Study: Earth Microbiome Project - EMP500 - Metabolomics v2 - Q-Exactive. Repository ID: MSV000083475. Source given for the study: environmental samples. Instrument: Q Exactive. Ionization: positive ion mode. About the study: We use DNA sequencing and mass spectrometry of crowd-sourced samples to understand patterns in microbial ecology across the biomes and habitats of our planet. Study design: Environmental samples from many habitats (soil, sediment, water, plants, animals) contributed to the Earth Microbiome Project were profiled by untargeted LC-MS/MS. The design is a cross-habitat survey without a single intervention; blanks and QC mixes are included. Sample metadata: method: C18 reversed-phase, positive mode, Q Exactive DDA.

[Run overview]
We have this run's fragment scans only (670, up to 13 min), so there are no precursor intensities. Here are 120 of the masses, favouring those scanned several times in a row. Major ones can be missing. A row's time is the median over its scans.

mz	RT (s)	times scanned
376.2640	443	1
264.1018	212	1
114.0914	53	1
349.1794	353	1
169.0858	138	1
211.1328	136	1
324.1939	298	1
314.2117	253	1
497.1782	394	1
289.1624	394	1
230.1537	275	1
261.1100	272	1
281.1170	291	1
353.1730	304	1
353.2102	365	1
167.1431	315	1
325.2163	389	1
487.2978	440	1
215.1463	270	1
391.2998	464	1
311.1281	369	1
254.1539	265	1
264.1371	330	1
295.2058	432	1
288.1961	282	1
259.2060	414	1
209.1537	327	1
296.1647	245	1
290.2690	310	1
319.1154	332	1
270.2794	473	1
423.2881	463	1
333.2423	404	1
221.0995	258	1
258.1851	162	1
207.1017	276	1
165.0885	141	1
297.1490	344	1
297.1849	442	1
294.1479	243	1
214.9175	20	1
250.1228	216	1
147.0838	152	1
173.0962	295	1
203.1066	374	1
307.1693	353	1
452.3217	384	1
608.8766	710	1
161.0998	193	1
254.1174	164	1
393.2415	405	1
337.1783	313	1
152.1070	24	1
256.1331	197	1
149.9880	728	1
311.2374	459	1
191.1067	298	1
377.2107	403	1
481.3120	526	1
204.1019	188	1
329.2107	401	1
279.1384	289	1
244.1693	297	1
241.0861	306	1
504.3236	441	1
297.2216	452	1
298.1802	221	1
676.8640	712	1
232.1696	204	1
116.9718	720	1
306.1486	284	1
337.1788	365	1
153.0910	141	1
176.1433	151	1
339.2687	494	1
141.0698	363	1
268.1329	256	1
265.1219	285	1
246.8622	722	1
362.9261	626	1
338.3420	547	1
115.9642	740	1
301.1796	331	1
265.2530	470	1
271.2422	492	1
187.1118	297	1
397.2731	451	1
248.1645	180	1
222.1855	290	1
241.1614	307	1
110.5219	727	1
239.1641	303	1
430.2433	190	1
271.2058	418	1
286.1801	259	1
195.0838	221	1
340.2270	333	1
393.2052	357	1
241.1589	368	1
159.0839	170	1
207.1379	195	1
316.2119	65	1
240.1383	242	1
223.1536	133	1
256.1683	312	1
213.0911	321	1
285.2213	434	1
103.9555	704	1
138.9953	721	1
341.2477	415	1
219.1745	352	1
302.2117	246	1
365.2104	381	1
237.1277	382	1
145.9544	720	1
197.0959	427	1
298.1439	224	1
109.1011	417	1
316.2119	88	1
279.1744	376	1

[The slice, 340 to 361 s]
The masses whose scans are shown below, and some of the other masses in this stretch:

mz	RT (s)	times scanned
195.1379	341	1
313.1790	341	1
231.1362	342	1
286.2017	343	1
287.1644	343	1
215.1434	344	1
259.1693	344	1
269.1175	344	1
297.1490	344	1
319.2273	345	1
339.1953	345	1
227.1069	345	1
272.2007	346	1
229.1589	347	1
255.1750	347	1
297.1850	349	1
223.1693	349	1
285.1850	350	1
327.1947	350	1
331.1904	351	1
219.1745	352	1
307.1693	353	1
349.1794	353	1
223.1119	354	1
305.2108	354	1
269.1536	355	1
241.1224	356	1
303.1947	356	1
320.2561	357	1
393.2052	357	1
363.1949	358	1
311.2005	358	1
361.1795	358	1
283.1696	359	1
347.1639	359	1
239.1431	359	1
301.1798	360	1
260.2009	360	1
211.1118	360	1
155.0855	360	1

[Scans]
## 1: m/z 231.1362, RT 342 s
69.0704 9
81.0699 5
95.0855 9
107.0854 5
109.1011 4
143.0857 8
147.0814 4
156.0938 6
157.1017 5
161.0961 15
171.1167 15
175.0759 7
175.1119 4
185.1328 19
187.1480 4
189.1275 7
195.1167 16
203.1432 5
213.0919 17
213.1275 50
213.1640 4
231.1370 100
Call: The ion is C15H19O2+.
Annotated peaks:
69.0704: C5H9+ (C10H10O2 lost)
81.0699: C6H9+ (C9H10O2 lost)
95.0855: C7H11+ (C8H8O2 lost)
107.0854: C8H11+ (C7H8O2 lost)
109.1011: C8H13+ (C7H6O2 lost)
143.0857: C11H11+ (C4H8O2 lost)
147.0814: C10H11O+ (C5H8O lost)
156.0938: C12H12+•
157.1017: C12H13+ (C3H6O2 lost)
161.0961: C11H13O+ (C4H6O lost)
171.1167: C13H15+ (C2H4O2 lost)
175.0759: C11H11O2+ (C4H8 lost)
175.1119: C12H15O+ (C3H4O lost)
185.1328: C14H17+ (CH2O2 lost)
187.1480: C14H19+ (CO2 lost)
189.1275: C13H17O+ (C2H2O lost)
195.1167: C15H15+ (2 H2O lost)
203.1432: C14H19O+ (CO lost)
213.1275: C15H17O+ (H2O lost)
231.1370: C15H19O2+ precursor

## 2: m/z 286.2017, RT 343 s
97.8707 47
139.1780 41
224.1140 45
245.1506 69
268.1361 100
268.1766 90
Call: Ion formula probably C15H28NO4+. Another ion of the same compound would help confirm this.

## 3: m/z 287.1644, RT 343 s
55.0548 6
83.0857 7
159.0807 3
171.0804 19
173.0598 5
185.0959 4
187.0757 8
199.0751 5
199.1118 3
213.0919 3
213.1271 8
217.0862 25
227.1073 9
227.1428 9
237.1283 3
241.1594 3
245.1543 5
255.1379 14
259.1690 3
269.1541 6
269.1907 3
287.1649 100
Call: The ion is C18H23O3+.
Annotated peaks:
55.0548: C4H7+
83.0857: C6H11+
159.0807: C11H11O+ (C7H12O2 lost)
171.0804: C12H11O+ (C6H12O2 lost)
173.0598: C11H9O2+ (C7H14O lost)
185.0959: C13H13O+ (C5H10O2 lost)
187.0757: C12H11O2+ (C6H12O lost)
199.0751: C13H11O2+ (C5H12O lost)
199.1118: C14H15O+ (C4H8O2 lost)
213.0919: C14H13O2+ (C4H10O lost)
213.1271: C15H17O+ (C3H6O2 lost)
217.0862: C13H13O3+ (C5H10 lost)
227.1073: C15H15O2+ (C3H8O lost)
227.1428: C16H19O+ (C2H4O2 lost)
237.1283: C17H17O+
241.1594: C17H21O+ (CH2O2 lost)
245.1543: C16H21O2+ (C2H2O lost)
255.1379: C17H19O2+ (CH4O lost)
259.1690: C17H23O2+ (CO lost)
269.1541: C18H21O2+ (H2O lost)
287.1649: C18H23O3+ precursor

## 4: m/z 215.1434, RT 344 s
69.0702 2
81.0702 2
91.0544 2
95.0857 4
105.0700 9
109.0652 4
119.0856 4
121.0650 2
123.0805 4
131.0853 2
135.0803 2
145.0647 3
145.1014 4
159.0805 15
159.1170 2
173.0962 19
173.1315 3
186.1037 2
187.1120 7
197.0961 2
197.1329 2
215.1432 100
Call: The ion is C15H19O+.
Annotated peaks:
69.0702: C5H9+ (C10H10O lost)
81.0702: C6H9+ (C9H10O lost)
91.0544: C7H7+ (C8H12O lost)
95.0857: C7H11+ (C8H8O lost)
105.0700: C8H9+ (C7H10O lost)
109.0652: C7H9O+ (C8H10 lost)
119.0856: C9H11+ (C6H8O lost)
121.0650: C8H9O+ (C7H10 lost)
123.0805: C8H11O+ (C7H8 lost)
131.0853: C10H11+ (C5H8O lost)
135.0803: C9H11O+ (C6H8 lost)
145.0647: C10H9O+ (C5H10 lost)
145.1014: C11H13+ (C4H6O lost)
159.0805: C11H11O+ (C4H8 lost)
159.1170: C12H15+ (C3H4O lost)
173.0962: C12H13O+ (C3H6 lost)
173.1315: C13H17+ (C2H2O lost)
186.1037: C13H14O+•
187.1120: C13H15O+ (C2H4 lost)
197.1329: C15H17+ (H2O lost)
215.1432: C15H19O+ precursor

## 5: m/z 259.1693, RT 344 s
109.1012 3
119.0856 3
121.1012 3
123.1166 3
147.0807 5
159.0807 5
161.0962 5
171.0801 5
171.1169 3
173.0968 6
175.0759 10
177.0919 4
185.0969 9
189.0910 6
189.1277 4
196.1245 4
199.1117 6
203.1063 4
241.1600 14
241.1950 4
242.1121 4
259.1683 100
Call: The ion is C17H23O2+.
Annotated peaks:
109.1012: C8H13+ (C9H10O2 lost)
119.0856: C9H11+ (C8H12O2 lost)
121.1012: C9H13+ (C8H10O2 lost)
123.1166: C9H15+ (C8H8O2 lost)
147.0807: C10H11O+ (C7H12O lost)
159.0807: C11H11O+ (C6H12O lost)
161.0962: C11H13O+ (C6H10O lost)
171.0801: C12H11O+ (C5H12O lost)
171.1169: C13H15+ (C4H8O2 lost)
173.0968: C12H13O+ (C5H10O lost)
175.0759: C11H11O2+ (C6H12 lost)
177.0919: C11H13O2+ (C6H10 lost)
185.0969: C13H13O+ (C4H10O lost)
189.0910: C12H13O2+ (C5H10 lost)
189.1277: C13H17O+ (C4H6O lost)
196.1245: C15H16+•
199.1117: C14H15O+ (C3H8O lost)
203.1063: C13H15O2+ (C4H8 lost)
259.1683: C17H23O2+ precursor

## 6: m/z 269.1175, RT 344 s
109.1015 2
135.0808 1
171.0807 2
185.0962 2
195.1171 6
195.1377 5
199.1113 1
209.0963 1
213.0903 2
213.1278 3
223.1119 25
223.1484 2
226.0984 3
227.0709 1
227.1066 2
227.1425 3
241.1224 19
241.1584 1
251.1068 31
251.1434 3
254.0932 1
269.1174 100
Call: The ion is C17H17O3+.
Annotated peaks:
171.0807: C12H11O+ (C5H6O2 lost)
185.0962: C13H13O+ (C4H4O2 lost)
195.1171: C15H15+ (C2H2O3 lost)
213.0903: C14H13O2+ (C3H4O lost)
213.1278: C15H17O+ (C2O2 lost)
223.1119: C16H15O+ (CH2O2 lost)
226.0984: C15H14O2+•
227.0709: C14H11O3+ (C3H6 lost)
227.1066: C15H15O2+ (C2H2O lost)
241.1224: C16H17O2+ (CO lost)
251.1068: C17H15O2+ (H2O lost)
269.1174: C17H17O3+ precursor

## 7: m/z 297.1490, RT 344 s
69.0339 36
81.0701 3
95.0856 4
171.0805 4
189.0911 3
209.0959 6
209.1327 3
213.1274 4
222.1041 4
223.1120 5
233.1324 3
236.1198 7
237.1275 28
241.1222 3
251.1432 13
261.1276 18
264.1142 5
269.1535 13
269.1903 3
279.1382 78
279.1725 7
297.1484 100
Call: The ion is C19H21O3+.
Annotated peaks:
69.0339: C4H5O+
81.0701: C6H9+
95.0856: C7H11+
171.0805: C12H11O+ (C7H10O2 lost)
209.0959: C15H13O+ (C4H8O2 lost)
213.1274: C15H17O+ (C4H4O2 lost)
223.1120: C16H15O+ (C3H6O2 lost)
237.1275: C17H17O+ (C2H4O2 lost)
241.1222: C16H17O2+ (C3H4O lost)
251.1432: C18H19O+ (CH2O2 lost)
261.1276: C19H17O+ (2 H2O lost)
269.1535: C18H21O2+ (CO lost)
279.1382: C19H19O2+ (H2O lost)
297.1484: C19H21O3+ precursor

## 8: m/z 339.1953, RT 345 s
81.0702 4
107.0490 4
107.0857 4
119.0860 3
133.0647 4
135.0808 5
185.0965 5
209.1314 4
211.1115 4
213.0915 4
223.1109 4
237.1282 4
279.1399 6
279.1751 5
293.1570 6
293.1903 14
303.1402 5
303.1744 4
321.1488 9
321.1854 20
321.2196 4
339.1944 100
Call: The ion is C22H27O3+.
Chance of each structure:
CCC=CCC(O)C=CC1C=CC(=O)C1CC=CCC#CCCC(=O)O as [M+H-H2O]+ (in silico), p=8%
CC12CCC(=O)C=C1C=CC1C2=CCC2(C)C1CCC21CCC(=O)O1 as [M+H]+, p=4%
other, p=88%
Annotated peaks:
81.0702: C6H9+
107.0490: C7H7O+
107.0857: C8H11+
119.0860: C9H11+
133.0647: C9H9O+
135.0808: C9H11O+
185.0965: C13H13O+ (C9H14O2 lost)
211.1115: C15H15O+ (C7H12O2 lost)
213.0915: C14H13O2+ (C8H14O lost)
223.1109: C16H15O+ (C6H12O2 lost)
237.1282: C17H17O+ (C5H10O2 lost)
279.1751: C20H23O+ (C2H4O2 lost)
293.1903: C21H25O+ (CH2O2 lost)
303.1744: C22H23O+ (2 H2O lost)
321.1854: C22H25O2+ (H2O lost)
339.1944: C22H27O3+ precursor

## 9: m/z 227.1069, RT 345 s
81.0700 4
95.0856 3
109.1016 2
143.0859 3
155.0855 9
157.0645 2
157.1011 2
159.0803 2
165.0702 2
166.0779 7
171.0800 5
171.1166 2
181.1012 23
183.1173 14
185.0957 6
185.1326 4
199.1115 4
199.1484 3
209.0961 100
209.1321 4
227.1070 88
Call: The ion is C15H15O2+.
Annotated peaks:
155.0855: C12H11+ (C3H4O2 lost)
171.0800: C12H11O+ (C3H4O lost)
181.1012: C14H13+ (CH2O2 lost)
183.1173: C14H15+ (CO2 lost)
185.0957: C13H13O+ (C2H2O lost)
209.0961: C15H13O+ (H2O lost)
227.1070: C15H15O2+ precursor

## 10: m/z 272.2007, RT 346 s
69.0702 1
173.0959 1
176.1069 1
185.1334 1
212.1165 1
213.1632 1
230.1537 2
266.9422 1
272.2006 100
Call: [M+H]+ of C18H25NO; best candidate, uncertain: Cyclazocine, CC1C2Cc3ccc(O)cc3C1(C)CCN2CC1CC1.
Chance of each structure for C18H25NO [M+H]+:
Cyclazocine, CC1C2Cc3ccc(O)cc3C1(C)CCN2CC1CC1, p=67%
other, p=33%
Annotated peaks:
69.0702: C5H9+
173.0959: C12H13O+ (C6H13N lost)
176.1069: C11H14NO+ (C7H12 lost)
185.1334: C14H17+ (C4H9NO lost)
213.1632: C16H21+ (C2H5NO lost)
230.1537: C15H20NO+ (C3H6 lost)
272.2006: C18H26NO+ precursor

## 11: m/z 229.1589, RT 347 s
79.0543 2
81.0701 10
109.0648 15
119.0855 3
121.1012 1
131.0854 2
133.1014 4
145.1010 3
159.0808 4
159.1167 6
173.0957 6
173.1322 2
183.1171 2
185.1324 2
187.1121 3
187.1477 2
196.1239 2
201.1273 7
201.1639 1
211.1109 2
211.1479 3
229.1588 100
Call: The ion is C16H21O+.
Annotated peaks:
79.0543: C6H7+ (C10H14O lost)
81.0701: C6H9+ (C10H12O lost)
109.0648: C7H9O+ (C9H12 lost)
119.0855: C9H11+ (C7H10O lost)
121.1012: C9H13+ (C7H8O lost)
131.0854: C10H11+ (C6H10O lost)
133.1014: C10H13+ (C6H8O lost)
145.1010: C11H13+ (C5H8O lost)
159.0808: C11H11O+ (C5H10 lost)
159.1167: C12H15+ (C4H6O lost)
173.0957: C12H13O+ (C4H8 lost)
173.1322: C13H17+ (C3H4O lost)
183.1171: C14H15+ (C2H6O lost)
185.1324: C14H17+ (C2H4O lost)
187.1121: C13H15O+ (C3H6 lost)
187.1477: C14H19+ (C2H2O lost)
196.1239: C15H16+•
201.1273: C14H17O+ (C2H4 lost)
201.1639: C15H21+ (CO lost)
211.1479: C16H19+ (H2O lost)
229.1588: C16H21O+ precursor

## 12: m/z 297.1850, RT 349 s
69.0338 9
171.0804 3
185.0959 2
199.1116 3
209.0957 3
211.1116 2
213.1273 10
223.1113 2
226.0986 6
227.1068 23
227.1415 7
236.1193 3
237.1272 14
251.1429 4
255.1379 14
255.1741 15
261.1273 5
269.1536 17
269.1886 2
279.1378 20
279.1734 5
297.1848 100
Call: The ion is C20H25O2+.
Annotated peaks:
69.0338: C4H5O+
171.0804: C12H11O+ (C8H14O lost)
185.0959: C13H13O+ (C7H12O lost)
199.1116: C14H15O+ (C6H10O lost)
209.0957: C15H13O+ (C5H12O lost)
211.1116: C15H15O+ (C5H10O lost)
213.1273: C15H17O+ (C5H8O lost)
223.1113: C16H15O+ (C4H10O lost)
226.0986: C15H14O2+•
227.1068: C15H15O2+ (C5H10 lost)
236.1193: C17H16O+•
237.1272: C17H17O+ (C3H8O lost)
251.1429: C18H19O+ (C2H6O lost)
255.1379: C17H19O2+ (C3H6 lost)
255.1741: C18H23O+ (C2H2O lost)
269.1536: C18H21O2+ (C2H4 lost)
279.1734: C20H23O+ (H2O lost)
297.1848: C20H25O2+ precursor

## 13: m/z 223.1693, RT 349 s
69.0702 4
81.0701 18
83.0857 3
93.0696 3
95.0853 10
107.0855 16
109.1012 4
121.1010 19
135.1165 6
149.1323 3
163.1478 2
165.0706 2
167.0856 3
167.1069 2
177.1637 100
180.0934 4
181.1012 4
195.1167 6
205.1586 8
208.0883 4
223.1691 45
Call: C14H23O2+; most likely C14H22O2 as [M+H]+. No structure assigned.
Annotated peaks:
69.0702: C5H9+ (C9H14O2 lost)
81.0701: C6H9+ (C8H14O2 lost)
95.0853: C7H11+ (C7H12O2 lost)
107.0855: C8H11+ (C6H12O2 lost)
109.1012: C8H13+ (C6H10O2 lost)
121.1010: C9H13+ (C5H10O2 lost)
135.1165: C10H15+ (C4H8O2 lost)
177.1637: C13H21+ (CH2O2 lost)
205.1586: C14H21O+ (H2O lost)
223.1691: C14H23O2+ precursor

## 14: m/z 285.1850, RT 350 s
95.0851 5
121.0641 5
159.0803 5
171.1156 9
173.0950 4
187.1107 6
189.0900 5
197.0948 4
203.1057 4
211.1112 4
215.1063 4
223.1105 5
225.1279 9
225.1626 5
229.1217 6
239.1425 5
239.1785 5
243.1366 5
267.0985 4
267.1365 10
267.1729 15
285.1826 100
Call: Mass differences fit CH2O2 to 239.1785, C2H6O to 239.1425, C4H8 to 229.1217. Low-mass fragments fit 95.0851 C7H11+. No formula scored well. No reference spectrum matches.

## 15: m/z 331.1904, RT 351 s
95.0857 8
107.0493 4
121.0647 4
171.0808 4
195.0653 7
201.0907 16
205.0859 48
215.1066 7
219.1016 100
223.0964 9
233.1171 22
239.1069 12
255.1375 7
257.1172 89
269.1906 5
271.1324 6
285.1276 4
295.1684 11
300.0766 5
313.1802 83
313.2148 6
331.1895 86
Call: The ion is C20H27O4+.
Annotated peaks:
95.0857: C7H11+
107.0493: C7H7O+
121.0647: C8H9O+
195.0653: C10H11O4+ (C10H16 lost)
201.0907: C13H13O2+ (C7H14O2 lost)
205.0859: C12H13O3+ (C8H14O lost)
215.1066: C14H15O2+ (C6H12O2 lost)
219.1016: C13H15O3+ (C7H12O lost)
223.0964: C12H15O4+ (C8H12 lost)
233.1171: C14H17O3+ (C6H10O lost)
255.1375: C17H19O2+ (C3H8O2 lost)
257.1172: C16H17O3+ (C4H10O lost)
269.1906: C19H25O+ (CH2O3 lost)
271.1324: C17H19O3+ (C3H8O lost)
295.1684: C20H23O2+ (2 H2O lost)
313.1802: C20H25O3+ (H2O lost)
331.1895: C20H27O4+ precursor

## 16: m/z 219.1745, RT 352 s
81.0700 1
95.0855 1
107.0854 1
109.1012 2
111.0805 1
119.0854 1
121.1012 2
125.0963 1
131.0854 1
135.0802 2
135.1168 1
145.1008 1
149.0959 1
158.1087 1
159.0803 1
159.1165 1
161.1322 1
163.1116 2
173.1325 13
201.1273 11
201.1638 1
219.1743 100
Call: C15H23O+; most likely C15H22O as [M+H]+. No structure assigned.
Annotated peaks:
81.0700: C6H9+ (C9H14O lost)
95.0855: C7H11+ (C8H12O lost)
107.0854: C8H11+ (C7H12O lost)
109.1012: C8H13+ (C7H10O lost)
111.0805: C7H11O+ (C8H12 lost)
119.0854: C9H11+ (C6H12O lost)
121.1012: C9H13+ (C6H10O lost)
125.0963: C8H13O+ (C7H10 lost)
131.0854: C10H11+ (C5H12O lost)
135.0802: C9H11O+ (C6H12 lost)
135.1168: C10H15+ (C5H8O lost)
145.1008: C11H13+ (C4H10O lost)
149.0959: C10H13O+ (C5H10 lost)
159.1165: C12H15+ (C3H8O lost)
161.1322: C12H17+ (C3H6O lost)
163.1116: C11H15O+ (C4H8 lost)
173.1325: C13H17+ (C2H6O lost)
201.1638: C15H21+ (H2O lost)
219.1743: C15H23O+ precursor

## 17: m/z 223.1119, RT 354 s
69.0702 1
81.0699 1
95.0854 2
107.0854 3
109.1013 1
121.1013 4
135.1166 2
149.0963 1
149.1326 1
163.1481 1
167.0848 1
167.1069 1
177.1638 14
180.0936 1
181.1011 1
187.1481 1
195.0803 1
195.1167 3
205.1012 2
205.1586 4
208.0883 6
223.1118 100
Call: The ion is C16H15O+. Another ion of the same compound would help confirm this.

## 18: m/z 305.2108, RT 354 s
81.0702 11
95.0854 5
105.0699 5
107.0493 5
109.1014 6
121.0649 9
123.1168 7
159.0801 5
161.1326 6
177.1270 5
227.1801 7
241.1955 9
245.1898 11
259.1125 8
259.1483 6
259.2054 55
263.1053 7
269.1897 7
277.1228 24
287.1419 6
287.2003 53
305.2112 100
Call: The ion is C19H29O3+.
Annotated peaks:
81.0702: C6H9+
95.0854: C7H11+
105.0699: C8H9+
107.0493: C7H7O+ (C12H22O2 lost)
109.1014: C8H13+ (C11H16O3 lost)
121.0649: C8H9O+ (C11H20O2 lost)
123.1168: C9H15+ (C10H14O3 lost)
159.0801: C11H11O+ (C8H18O2 lost)
161.1326: C12H17+ (C7H12O3 lost)
177.1270: C12H17O+ (C7H12O2 lost)
227.1801: C17H23+ (C2H6O3 lost)
241.1955: C18H25+ (CH2O2 + H2O lost)
245.1898: C17H25O+ (C2H4O2 lost)
259.2054: C18H27O+ (CH2O2 lost)
269.1897: C19H25O+ (2 H2O lost)
287.2003: C19H27O2+ (H2O lost)
305.2112: C19H29O3+ precursor

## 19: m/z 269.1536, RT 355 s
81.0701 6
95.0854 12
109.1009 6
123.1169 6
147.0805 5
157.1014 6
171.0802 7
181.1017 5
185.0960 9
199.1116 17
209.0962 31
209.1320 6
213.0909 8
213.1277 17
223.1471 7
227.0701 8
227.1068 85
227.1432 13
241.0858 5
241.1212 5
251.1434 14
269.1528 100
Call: The ion is C18H21O2+.
Annotated peaks:
81.0701: C6H9+ (C12H12O2 lost)
95.0854: C7H11+ (C11H10O2 lost)
109.1009: C8H13+ (C10H8O2 lost)
123.1169: C9H15+ (C9H6O2 lost)
147.0805: C10H11O+ (C8H10O lost)
157.1014: C12H13+ (C6H8O2 lost)
171.0802: C12H11O+ (C6H10O lost)
181.1017: C14H13+ (C4H8O2 lost)
185.0960: C13H13O+ (C5H8O lost)
199.1116: C14H15O+ (C4H6O lost)
209.0962: C15H13O+ (C3H8O lost)
209.1320: C16H17+ (C2H4O2 lost)
213.0909: C14H13O2+ (C4H8 lost)
213.1277: C15H17O+ (C3H4O lost)
223.1471: C17H19+ (CH2O2 lost)
227.1068: C15H15O2+ (C3H6 lost)
227.1432: C16H19O+ (C2H2O lost)
251.1434: C18H19O+ (H2O lost)
269.1528: C18H21O2+ precursor

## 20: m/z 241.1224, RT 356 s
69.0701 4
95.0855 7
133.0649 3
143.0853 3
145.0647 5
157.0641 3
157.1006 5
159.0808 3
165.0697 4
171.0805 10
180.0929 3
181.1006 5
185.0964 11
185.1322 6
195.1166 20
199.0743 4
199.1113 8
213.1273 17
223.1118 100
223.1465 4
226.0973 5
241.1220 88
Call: The ion is C16H17O2+.
Annotated peaks:
95.0855: C7H11+ (C9H6O2 lost)
145.0647: C10H9O+ (C6H8O lost)
157.1006: C12H13+ (C4H4O2 lost)
165.0697: C13H9+ (C3H8O2 lost)
171.0805: C12H11O+ (C4H6O lost)
181.1006: C14H13+ (C2H4O2 lost)
185.0964: C13H13O+ (C3H4O lost)
185.1322: C14H17+ (C2O2 lost)
195.1166: C15H15+ (CH2O2 lost)
199.1113: C14H15O+ (C2H2O lost)
213.1273: C15H17O+ (CO lost)
223.1118: C16H15O+ (H2O lost)
241.1220: C16H17O2+ precursor

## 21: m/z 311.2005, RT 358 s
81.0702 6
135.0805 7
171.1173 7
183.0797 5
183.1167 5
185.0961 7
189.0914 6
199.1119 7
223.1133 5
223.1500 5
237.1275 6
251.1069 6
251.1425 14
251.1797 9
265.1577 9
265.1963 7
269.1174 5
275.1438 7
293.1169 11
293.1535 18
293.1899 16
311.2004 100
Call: The ion is C21H27O2+.
Chance of each structure:
Altrenogest, C=CCC1(O)CCC2C3CCC4=CC(=O)CCC4=C3C=CC21C as [M+H]+, p=25%
Nomegestrol, CC(=O)C1(O)CCC2C3C=C(C)C4=CC(=O)CCC4C3CCC21C as [M+H-H2O]+, p=4%
other, p=71%
Annotated peaks:
81.0702: C6H9+
135.0805: C9H11O+ (C12H16O lost)
171.1173: C13H15+ (C8H12O2 lost)
183.0797: C13H11O+ (C8H16O lost)
183.1167: C14H15+ (C7H12O2 lost)
185.0961: C13H13O+ (C8H14O lost)
189.0914: C12H13O2+ (C9H14 lost)
199.1119: C14H15O+ (C7H12O lost)
237.1275: C17H17O+ (C4H10O lost)
251.1425: C18H19O+ (C3H8O lost)
251.1797: C19H23+ (C2H4O2 lost)
265.1577: C19H21O+ (C2H6O lost)
293.1899: C21H25O+ (H2O lost)
311.2004: C21H27O2+ precursor

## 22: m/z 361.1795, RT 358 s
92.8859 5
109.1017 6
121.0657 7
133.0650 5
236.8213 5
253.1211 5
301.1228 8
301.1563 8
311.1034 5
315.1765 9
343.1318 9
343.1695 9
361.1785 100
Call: Ion formula probably C24H25O3+.

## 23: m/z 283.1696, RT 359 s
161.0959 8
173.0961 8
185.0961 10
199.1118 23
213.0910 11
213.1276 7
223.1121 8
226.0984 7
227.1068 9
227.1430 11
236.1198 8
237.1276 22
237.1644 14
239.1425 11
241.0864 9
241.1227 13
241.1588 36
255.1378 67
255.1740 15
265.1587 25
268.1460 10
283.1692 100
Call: The ion is C19H23O2+.
Annotated peaks:
161.0959: C11H13O+ (C8H10O lost)
173.0961: C12H13O+ (C7H10O lost)
185.0961: C13H13O+ (C6H10O lost)
199.1118: C14H15O+ (C5H8O lost)
213.0910: C14H13O2+ (C5H10 lost)
213.1276: C15H17O+ (C4H6O lost)
223.1121: C16H15O+ (C3H8O lost)
226.0984: C15H14O2+•
227.1068: C15H15O2+ (C4H8 lost)
227.1430: C16H19O+ (C3H4O lost)
236.1198: C17H16O+•
237.1276: C17H17O+ (C2H6O lost)
237.1644: C18H21+ (CH2O2 lost)
239.1425: C17H19O+ (C2H4O lost)
241.1227: C16H17O2+ (C3H6 lost)
241.1588: C17H21O+ (C2H2O lost)
255.1378: C17H19O2+ (C2H4 lost)
255.1740: C18H23O+ (CO lost)
265.1587: C19H21O+ (H2O lost)
268.1460: C18H20O2+•
283.1692: C19H23O2+ precursor

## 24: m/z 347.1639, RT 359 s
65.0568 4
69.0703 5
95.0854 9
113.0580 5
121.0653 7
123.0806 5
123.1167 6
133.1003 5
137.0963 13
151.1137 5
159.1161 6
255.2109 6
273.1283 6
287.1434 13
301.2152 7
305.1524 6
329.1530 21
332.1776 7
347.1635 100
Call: Ion formula probably C23H23O3+.
Annotated peaks:
69.0703: C5H9+
95.0854: C7H11+
121.0653: C8H9O+
123.0806: C8H11O+
123.1167: C9H15+
133.1003: C10H13+
137.0963: C9H13O+
159.1161: C12H15+ (C11H8O3 lost)
273.1283: C20H17O+ (C3H6O2 lost)
287.1434: C21H19O+ (C2H4O2 lost)
305.1524: C21H21O2+ (C2H2O lost)
329.1530: C23H21O2+ (H2O lost)
347.1635: C23H23O3+ precursor

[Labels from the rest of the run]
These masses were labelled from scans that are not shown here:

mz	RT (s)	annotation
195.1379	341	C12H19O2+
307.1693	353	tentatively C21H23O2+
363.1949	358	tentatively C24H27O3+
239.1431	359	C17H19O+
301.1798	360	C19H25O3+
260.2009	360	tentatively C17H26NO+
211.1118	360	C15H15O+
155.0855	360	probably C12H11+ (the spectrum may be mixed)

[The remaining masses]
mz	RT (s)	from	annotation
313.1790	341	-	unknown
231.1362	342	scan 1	C15H19O2+
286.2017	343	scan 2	tentatively C15H28NO4+
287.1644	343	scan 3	C18H23O3+
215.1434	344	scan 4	C15H19O+
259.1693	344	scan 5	C17H23O2+
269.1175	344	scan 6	C17H17O3+
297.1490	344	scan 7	C19H21O3+
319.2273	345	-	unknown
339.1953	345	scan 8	C22H27O3+
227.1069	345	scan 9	C15H15O2+
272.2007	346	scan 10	tentatively Cyclazocine, C18H25NO [M+H]+
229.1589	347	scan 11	C16H21O+
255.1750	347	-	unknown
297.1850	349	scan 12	C20H25O2+
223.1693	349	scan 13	probably C14H22O2 [M+H]+
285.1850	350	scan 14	unknown
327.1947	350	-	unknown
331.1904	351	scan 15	C20H27O4+
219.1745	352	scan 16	probably C15H22O [M+H]+
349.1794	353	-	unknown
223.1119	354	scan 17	probably C16H15O+
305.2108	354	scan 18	C19H29O3+
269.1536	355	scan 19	C18H21O2+
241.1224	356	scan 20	C16H17O2+
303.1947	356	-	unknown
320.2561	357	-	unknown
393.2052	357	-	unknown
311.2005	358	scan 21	C21H27O2+
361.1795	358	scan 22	tentatively C24H25O3+
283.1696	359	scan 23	C19H23O2+
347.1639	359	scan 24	tentatively C23H23O3+